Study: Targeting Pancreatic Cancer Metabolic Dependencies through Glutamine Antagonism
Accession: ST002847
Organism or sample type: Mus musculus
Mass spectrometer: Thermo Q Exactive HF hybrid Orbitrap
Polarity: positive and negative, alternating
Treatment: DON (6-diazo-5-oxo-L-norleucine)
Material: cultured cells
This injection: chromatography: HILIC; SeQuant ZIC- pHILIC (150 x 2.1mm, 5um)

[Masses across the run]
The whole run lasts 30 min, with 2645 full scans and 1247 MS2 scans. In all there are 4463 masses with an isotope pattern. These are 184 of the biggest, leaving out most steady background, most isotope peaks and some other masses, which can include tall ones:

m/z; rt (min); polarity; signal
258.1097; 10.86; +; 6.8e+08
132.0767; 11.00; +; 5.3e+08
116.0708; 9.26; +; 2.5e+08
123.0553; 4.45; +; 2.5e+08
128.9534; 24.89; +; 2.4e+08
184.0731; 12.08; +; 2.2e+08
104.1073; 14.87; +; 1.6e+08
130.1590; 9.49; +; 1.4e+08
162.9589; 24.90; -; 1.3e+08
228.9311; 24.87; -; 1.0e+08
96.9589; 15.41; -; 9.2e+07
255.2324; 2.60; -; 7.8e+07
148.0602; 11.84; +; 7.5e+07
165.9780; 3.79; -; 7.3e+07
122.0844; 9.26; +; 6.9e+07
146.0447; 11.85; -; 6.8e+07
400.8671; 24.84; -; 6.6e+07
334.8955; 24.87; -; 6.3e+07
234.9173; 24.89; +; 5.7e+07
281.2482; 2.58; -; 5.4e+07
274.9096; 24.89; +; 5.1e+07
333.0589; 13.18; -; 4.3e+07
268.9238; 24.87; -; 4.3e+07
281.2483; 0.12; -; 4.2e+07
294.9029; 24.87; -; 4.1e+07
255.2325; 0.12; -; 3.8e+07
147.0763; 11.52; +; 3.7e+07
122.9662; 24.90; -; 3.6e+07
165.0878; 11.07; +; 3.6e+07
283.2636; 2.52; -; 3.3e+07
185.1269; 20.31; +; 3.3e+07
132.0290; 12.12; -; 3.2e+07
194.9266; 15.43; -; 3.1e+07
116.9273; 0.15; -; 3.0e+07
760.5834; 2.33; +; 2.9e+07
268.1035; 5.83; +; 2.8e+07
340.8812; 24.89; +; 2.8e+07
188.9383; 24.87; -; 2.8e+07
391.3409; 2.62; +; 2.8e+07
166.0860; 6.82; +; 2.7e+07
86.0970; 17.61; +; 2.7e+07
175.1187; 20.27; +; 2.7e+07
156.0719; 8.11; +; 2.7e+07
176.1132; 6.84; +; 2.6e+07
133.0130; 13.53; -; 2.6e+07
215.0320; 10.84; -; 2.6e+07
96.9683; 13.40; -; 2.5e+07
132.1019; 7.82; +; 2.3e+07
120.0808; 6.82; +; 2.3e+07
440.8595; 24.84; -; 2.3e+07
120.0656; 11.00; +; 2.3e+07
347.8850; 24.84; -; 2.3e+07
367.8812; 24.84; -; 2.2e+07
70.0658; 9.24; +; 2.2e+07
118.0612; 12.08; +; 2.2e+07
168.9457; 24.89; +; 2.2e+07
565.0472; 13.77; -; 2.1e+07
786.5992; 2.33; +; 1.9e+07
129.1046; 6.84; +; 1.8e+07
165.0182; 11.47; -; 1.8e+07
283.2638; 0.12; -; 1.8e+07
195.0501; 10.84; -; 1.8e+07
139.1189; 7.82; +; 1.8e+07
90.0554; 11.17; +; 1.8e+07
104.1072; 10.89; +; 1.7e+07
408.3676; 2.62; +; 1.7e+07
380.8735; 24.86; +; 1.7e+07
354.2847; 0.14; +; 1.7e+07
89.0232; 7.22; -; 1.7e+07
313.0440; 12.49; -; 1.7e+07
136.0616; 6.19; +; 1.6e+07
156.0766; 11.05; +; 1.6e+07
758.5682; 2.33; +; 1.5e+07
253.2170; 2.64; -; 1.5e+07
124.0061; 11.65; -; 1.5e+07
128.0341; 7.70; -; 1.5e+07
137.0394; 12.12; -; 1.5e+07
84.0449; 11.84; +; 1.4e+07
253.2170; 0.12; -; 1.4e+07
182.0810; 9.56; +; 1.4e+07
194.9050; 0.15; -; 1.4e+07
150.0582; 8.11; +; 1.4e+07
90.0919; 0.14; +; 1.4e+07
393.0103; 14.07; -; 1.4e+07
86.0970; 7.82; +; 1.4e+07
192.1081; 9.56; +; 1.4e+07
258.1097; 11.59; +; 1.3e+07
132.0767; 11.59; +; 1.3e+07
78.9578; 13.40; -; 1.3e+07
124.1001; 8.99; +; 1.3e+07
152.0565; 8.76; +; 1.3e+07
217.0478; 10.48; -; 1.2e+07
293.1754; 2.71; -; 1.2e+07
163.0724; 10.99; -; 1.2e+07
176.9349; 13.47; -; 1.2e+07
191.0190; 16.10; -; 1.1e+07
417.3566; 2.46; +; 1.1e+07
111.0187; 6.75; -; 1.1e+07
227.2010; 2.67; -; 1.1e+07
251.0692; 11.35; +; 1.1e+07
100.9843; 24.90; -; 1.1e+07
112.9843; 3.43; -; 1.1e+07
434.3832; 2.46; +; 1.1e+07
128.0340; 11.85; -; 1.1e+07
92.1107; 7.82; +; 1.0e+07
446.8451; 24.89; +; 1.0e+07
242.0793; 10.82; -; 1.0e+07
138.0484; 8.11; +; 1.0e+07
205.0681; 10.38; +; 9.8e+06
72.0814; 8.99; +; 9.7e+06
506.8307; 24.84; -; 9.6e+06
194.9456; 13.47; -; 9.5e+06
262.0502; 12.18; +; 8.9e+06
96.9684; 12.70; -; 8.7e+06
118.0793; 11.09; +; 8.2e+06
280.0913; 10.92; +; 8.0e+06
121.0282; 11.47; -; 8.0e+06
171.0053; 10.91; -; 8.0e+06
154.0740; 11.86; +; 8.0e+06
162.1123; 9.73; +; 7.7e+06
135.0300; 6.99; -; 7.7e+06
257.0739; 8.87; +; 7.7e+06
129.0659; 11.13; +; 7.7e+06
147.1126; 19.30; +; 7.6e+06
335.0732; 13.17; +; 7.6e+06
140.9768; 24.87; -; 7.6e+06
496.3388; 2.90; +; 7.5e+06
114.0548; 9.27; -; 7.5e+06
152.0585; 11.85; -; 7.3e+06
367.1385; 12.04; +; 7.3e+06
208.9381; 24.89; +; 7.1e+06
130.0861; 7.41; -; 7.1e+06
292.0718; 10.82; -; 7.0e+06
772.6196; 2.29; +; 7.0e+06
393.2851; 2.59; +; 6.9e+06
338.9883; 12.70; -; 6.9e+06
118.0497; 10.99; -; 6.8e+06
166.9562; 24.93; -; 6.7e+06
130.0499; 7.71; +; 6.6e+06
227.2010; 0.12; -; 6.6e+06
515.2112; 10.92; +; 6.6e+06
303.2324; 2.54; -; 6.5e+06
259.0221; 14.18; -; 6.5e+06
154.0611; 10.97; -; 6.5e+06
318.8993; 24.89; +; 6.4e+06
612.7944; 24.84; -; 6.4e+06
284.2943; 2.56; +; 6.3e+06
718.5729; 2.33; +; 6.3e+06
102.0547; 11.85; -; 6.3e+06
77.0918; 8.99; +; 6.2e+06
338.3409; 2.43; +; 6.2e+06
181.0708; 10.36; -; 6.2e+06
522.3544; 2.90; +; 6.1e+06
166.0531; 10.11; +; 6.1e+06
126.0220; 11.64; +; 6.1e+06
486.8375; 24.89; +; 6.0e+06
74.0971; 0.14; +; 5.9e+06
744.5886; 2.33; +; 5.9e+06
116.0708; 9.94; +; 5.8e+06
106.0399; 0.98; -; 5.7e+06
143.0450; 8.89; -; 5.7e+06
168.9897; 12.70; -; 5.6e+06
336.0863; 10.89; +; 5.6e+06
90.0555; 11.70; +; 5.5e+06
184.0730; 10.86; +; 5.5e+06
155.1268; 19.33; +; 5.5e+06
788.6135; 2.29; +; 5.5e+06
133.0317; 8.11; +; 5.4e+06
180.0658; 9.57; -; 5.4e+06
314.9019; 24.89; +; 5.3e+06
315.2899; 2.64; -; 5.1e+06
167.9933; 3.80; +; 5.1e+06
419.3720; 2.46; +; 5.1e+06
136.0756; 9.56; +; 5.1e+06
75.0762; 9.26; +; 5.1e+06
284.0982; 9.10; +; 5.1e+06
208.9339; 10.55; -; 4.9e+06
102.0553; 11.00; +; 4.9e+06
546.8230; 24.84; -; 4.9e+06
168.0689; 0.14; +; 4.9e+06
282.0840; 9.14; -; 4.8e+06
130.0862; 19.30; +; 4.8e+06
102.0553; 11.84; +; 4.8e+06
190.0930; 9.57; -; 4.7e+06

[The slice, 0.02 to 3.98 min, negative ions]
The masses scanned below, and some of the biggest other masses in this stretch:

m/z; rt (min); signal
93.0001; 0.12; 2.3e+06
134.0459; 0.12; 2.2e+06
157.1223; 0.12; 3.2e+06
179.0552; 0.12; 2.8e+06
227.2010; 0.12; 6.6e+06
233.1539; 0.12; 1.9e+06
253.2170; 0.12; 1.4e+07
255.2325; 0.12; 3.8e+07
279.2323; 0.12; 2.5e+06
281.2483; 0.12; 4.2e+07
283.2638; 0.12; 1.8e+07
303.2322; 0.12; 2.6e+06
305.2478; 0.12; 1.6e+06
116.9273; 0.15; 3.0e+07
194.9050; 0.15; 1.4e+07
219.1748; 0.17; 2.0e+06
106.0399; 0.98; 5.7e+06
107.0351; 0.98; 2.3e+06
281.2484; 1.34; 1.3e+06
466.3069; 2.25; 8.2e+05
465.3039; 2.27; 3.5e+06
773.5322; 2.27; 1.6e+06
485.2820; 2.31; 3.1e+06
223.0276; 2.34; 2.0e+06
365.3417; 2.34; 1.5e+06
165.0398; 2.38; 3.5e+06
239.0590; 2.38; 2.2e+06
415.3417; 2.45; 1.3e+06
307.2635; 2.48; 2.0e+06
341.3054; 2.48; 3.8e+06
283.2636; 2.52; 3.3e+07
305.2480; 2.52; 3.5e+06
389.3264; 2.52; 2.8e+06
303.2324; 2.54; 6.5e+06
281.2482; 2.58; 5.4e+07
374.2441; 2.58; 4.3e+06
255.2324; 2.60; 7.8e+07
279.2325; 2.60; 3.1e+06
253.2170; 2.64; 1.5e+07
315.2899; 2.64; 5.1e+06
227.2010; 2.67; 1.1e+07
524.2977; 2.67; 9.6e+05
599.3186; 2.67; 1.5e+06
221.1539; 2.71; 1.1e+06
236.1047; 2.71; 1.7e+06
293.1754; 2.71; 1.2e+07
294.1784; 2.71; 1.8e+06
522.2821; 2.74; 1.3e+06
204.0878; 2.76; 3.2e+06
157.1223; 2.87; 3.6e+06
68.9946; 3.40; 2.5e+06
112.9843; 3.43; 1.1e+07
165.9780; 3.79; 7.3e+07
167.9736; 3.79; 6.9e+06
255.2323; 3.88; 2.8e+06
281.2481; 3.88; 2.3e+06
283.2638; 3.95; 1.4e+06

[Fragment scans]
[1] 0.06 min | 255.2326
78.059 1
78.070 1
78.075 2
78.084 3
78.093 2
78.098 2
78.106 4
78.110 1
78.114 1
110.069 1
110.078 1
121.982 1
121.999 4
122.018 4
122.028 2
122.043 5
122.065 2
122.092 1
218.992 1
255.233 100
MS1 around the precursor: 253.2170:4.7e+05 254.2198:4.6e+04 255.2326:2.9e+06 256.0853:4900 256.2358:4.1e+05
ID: Best ion formula, uncertain: C16H31O2-. This scan alone may not settle the call.

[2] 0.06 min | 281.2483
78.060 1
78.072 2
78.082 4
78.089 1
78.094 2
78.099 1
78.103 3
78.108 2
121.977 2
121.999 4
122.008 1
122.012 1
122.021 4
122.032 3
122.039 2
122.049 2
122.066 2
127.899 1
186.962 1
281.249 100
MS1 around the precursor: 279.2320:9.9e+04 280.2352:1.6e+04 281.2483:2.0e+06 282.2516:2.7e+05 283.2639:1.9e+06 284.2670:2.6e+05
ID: Best ion formula, uncertain: C18H33O2-. This scan alone may not settle the call.

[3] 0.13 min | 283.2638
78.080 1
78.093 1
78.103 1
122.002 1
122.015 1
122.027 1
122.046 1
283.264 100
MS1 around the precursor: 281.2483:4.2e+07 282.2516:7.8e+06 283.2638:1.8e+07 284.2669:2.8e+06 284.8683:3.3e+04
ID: Best ion formula, uncertain: C18H35O2-.

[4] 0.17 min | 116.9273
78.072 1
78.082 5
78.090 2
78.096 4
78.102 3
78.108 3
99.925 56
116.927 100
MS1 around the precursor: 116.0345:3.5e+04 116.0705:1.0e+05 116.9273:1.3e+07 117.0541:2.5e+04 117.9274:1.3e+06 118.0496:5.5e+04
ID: Reads as inorganic or metal-containing ion. This scan alone may not settle the call. Estimated probability 0.78.

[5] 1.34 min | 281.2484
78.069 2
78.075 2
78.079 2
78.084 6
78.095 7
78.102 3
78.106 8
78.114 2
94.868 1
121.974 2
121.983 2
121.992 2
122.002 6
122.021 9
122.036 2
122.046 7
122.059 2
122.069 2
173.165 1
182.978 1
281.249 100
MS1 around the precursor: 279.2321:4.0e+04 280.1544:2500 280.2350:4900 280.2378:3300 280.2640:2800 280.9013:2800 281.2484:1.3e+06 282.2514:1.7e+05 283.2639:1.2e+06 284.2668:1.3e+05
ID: Best ion formula, uncertain: C18H33O2-.

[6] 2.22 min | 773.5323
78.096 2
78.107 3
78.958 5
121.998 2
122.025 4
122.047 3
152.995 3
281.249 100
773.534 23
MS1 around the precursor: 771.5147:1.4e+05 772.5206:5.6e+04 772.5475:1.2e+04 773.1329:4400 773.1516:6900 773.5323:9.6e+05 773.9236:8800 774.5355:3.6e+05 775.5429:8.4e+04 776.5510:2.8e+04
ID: Best ion formula, uncertain: C42H78O10P-. This spectrum alone may not be enough to confirm it.

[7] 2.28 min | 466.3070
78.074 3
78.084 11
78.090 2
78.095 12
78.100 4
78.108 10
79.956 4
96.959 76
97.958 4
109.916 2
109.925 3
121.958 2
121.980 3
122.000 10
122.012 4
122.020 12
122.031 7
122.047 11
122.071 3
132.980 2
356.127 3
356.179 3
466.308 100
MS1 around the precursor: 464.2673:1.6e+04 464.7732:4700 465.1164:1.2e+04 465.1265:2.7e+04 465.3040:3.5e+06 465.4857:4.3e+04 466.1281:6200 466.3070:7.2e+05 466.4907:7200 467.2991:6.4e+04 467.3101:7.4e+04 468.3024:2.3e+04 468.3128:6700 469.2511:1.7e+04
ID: Best ion formula, uncertain: C27H45O4S-. The selected precursor is its M+1 isotope peak.

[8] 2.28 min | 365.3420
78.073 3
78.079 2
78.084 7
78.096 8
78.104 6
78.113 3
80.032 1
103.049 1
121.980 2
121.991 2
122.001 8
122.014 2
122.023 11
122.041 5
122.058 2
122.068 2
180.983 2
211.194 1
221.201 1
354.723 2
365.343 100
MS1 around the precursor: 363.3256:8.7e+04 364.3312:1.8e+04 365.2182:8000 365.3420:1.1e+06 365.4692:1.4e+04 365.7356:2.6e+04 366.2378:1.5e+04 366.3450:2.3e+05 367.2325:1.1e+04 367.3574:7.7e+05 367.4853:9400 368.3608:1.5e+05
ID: Best ion formula, uncertain: C24H45O2-. This scan alone may not settle the call.

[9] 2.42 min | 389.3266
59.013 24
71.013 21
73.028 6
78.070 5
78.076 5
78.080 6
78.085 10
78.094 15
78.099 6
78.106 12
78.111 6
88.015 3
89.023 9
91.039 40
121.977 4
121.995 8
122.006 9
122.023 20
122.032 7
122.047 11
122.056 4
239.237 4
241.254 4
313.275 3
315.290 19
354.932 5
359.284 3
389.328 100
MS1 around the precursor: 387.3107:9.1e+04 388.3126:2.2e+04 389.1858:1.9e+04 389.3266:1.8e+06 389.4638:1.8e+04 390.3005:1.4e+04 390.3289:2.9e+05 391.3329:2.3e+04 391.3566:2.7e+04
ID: Best ion formula, uncertain: C22H45O5-.

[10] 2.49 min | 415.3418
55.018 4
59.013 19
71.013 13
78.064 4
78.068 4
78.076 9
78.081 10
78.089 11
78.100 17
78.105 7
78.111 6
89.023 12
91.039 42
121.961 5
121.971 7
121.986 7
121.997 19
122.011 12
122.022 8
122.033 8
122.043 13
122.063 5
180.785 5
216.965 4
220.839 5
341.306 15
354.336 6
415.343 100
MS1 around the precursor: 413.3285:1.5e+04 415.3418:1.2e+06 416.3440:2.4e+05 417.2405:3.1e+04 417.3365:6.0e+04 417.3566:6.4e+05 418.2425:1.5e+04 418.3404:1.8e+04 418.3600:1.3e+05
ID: Best ion formula, uncertain: C24H47O5-.

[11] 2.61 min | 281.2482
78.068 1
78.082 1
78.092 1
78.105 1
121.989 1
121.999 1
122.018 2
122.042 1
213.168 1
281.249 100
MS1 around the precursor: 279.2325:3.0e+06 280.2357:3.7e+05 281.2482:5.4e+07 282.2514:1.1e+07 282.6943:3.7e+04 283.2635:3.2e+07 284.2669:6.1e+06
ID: Best ion formula, uncertain: C18H33O2-.

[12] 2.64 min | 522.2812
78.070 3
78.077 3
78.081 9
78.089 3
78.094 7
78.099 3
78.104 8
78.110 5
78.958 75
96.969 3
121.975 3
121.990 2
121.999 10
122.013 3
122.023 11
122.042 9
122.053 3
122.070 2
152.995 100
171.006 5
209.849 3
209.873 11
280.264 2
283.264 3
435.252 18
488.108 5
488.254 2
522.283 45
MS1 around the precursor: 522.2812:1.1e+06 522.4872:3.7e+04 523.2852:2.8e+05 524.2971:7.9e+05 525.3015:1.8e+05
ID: The ion is C24H45NO9P-. This scan alone may not settle the call.

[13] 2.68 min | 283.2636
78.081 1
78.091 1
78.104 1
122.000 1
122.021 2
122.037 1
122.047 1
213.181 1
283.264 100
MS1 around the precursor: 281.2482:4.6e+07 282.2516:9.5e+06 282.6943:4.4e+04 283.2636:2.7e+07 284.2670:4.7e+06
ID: Best ion formula, uncertain: C18H35O2-.

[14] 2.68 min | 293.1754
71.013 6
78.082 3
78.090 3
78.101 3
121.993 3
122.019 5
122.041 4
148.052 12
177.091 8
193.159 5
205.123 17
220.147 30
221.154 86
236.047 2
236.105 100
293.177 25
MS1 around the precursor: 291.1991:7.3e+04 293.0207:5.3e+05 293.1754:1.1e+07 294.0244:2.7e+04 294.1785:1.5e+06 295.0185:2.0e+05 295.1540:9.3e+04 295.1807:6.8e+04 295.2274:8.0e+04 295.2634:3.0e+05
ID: The ion is C17H25O4-. This scan alone may not settle the call.

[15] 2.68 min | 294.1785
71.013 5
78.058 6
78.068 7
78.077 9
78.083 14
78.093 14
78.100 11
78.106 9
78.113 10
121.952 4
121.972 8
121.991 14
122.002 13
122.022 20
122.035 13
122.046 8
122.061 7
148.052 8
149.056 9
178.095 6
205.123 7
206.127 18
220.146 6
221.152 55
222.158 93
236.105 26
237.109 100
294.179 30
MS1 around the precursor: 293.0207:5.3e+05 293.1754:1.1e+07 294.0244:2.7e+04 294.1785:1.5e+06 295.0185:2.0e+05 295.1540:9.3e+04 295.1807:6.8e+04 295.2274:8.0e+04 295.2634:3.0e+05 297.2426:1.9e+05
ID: The ion is C17H25O4-. The selected precursor is its M+1 isotope peak.

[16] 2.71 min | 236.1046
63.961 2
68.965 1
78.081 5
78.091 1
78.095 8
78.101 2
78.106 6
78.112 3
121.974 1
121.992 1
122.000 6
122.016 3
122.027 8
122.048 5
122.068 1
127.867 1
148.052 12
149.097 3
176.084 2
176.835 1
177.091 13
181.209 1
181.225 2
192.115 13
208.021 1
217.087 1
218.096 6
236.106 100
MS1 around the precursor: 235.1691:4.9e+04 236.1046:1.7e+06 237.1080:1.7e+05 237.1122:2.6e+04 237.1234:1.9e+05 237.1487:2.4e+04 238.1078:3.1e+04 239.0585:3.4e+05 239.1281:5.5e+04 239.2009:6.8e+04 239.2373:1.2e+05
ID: Mass differences fit H2O to 218.096, CO2 to 192.115, C2H4O2 to 176.084. No confident formula. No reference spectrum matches.

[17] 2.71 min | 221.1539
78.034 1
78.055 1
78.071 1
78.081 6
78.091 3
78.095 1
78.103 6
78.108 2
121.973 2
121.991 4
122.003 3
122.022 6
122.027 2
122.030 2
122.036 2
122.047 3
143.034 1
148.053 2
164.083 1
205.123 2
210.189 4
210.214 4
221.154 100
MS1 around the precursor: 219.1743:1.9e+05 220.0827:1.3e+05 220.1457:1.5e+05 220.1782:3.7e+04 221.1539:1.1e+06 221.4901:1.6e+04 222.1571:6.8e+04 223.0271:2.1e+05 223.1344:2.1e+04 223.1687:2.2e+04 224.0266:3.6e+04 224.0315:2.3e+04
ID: The ion is C14H21O2-. May be an in-source fragment.

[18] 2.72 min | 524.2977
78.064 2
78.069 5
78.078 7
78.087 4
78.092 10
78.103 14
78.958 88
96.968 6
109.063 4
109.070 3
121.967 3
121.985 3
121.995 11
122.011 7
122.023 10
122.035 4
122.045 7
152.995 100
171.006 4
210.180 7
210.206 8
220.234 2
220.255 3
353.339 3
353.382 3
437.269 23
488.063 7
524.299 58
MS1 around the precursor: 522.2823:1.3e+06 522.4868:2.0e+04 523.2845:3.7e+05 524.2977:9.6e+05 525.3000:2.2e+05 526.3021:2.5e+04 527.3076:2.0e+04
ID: Best ion formula, uncertain: C24H47NO9P-. This spectrum alone may not be enough to confirm it.

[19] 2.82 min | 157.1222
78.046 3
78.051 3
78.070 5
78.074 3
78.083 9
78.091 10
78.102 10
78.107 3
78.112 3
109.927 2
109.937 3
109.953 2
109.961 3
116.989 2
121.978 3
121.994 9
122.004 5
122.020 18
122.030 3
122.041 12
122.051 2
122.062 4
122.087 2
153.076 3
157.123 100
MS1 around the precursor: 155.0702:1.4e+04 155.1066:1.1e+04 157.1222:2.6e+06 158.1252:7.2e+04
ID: Mass differences fit H2O + NH3 to 122.087. No confident formula. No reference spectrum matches.

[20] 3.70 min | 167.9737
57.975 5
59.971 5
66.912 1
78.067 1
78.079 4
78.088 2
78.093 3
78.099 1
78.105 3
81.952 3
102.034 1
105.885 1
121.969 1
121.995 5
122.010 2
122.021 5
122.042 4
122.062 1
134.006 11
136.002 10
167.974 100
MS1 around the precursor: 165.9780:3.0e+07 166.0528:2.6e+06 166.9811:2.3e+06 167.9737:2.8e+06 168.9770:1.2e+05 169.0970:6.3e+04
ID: Mass differences fit CH2O2 to 121.969. No confident formula. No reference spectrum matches.

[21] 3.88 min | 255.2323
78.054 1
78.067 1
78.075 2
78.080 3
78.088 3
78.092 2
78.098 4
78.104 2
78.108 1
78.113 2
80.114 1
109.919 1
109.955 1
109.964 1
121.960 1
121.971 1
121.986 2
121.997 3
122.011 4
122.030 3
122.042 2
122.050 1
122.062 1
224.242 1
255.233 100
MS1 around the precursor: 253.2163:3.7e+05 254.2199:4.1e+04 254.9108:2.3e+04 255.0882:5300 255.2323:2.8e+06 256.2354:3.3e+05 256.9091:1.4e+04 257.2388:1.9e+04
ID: Best ion formula, uncertain: C16H31O2-. This scan alone may not settle the call.

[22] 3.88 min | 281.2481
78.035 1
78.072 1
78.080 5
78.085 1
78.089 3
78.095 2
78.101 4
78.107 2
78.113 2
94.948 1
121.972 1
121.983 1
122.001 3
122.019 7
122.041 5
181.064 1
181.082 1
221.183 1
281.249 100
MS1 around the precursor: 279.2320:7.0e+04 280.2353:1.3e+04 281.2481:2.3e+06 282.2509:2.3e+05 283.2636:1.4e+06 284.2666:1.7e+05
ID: Best ion formula, uncertain: C18H33O2-.

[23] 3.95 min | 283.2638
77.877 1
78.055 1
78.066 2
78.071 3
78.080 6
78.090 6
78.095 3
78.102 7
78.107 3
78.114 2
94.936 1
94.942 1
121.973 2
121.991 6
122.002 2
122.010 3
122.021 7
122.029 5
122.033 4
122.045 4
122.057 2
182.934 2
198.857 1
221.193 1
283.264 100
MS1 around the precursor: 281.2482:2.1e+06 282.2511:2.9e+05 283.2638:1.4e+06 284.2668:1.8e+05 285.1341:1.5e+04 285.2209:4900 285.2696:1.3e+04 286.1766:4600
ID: Best ion formula, uncertain: C18H35O2-.

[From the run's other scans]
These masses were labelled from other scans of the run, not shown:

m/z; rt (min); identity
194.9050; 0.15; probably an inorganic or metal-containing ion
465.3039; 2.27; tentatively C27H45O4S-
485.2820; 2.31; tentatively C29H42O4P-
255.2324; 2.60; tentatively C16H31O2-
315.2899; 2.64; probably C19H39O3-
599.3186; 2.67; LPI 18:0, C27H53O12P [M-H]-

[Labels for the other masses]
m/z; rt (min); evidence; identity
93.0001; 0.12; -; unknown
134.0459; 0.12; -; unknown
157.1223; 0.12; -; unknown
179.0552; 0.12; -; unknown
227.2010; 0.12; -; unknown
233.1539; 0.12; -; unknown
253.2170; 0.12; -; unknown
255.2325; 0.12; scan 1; tentatively C16H31O2-
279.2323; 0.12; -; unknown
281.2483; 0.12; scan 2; tentatively C18H33O2-
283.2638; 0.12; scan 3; tentatively C18H35O2-
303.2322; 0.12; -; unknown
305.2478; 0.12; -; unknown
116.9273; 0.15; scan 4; probably an inorganic or metal-containing ion
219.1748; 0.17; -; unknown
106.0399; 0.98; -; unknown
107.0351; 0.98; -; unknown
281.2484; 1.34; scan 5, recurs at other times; tentatively C18H33O2- (perhaps background, or a peak's tail)
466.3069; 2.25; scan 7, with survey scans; probably an isotope peak of 465.3039
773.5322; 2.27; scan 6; tentatively C42H78O10P-
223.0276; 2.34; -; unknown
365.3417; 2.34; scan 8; tentatively C24H45O2-
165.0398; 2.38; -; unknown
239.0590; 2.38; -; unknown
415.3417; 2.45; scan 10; tentatively C24H47O5-
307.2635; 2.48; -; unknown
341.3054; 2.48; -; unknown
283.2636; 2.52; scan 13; tentatively C18H35O2-
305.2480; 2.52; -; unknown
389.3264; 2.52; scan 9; tentatively C22H45O5-
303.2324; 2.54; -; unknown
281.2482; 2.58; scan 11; tentatively C18H33O2-
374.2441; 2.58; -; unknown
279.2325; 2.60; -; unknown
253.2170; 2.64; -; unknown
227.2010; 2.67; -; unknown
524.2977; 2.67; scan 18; tentatively C24H47NO9P-
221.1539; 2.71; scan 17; probably C14H21O2-
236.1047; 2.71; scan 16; unknown
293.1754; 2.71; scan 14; probably C17H25O4-
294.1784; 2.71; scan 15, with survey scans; probably an isotope peak of 293.1754
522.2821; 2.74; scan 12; probably C24H45NO9P-
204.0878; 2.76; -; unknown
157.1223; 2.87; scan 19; unknown
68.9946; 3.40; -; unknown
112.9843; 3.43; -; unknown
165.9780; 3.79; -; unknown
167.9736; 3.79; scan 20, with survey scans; probably an isotope peak of 165.9780
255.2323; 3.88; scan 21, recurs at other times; tentatively C16H31O2- (perhaps background, or a peak's tail)
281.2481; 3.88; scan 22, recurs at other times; tentatively C18H33O2- (perhaps background, or a peak's tail)
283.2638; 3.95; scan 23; tentatively C18H35O2-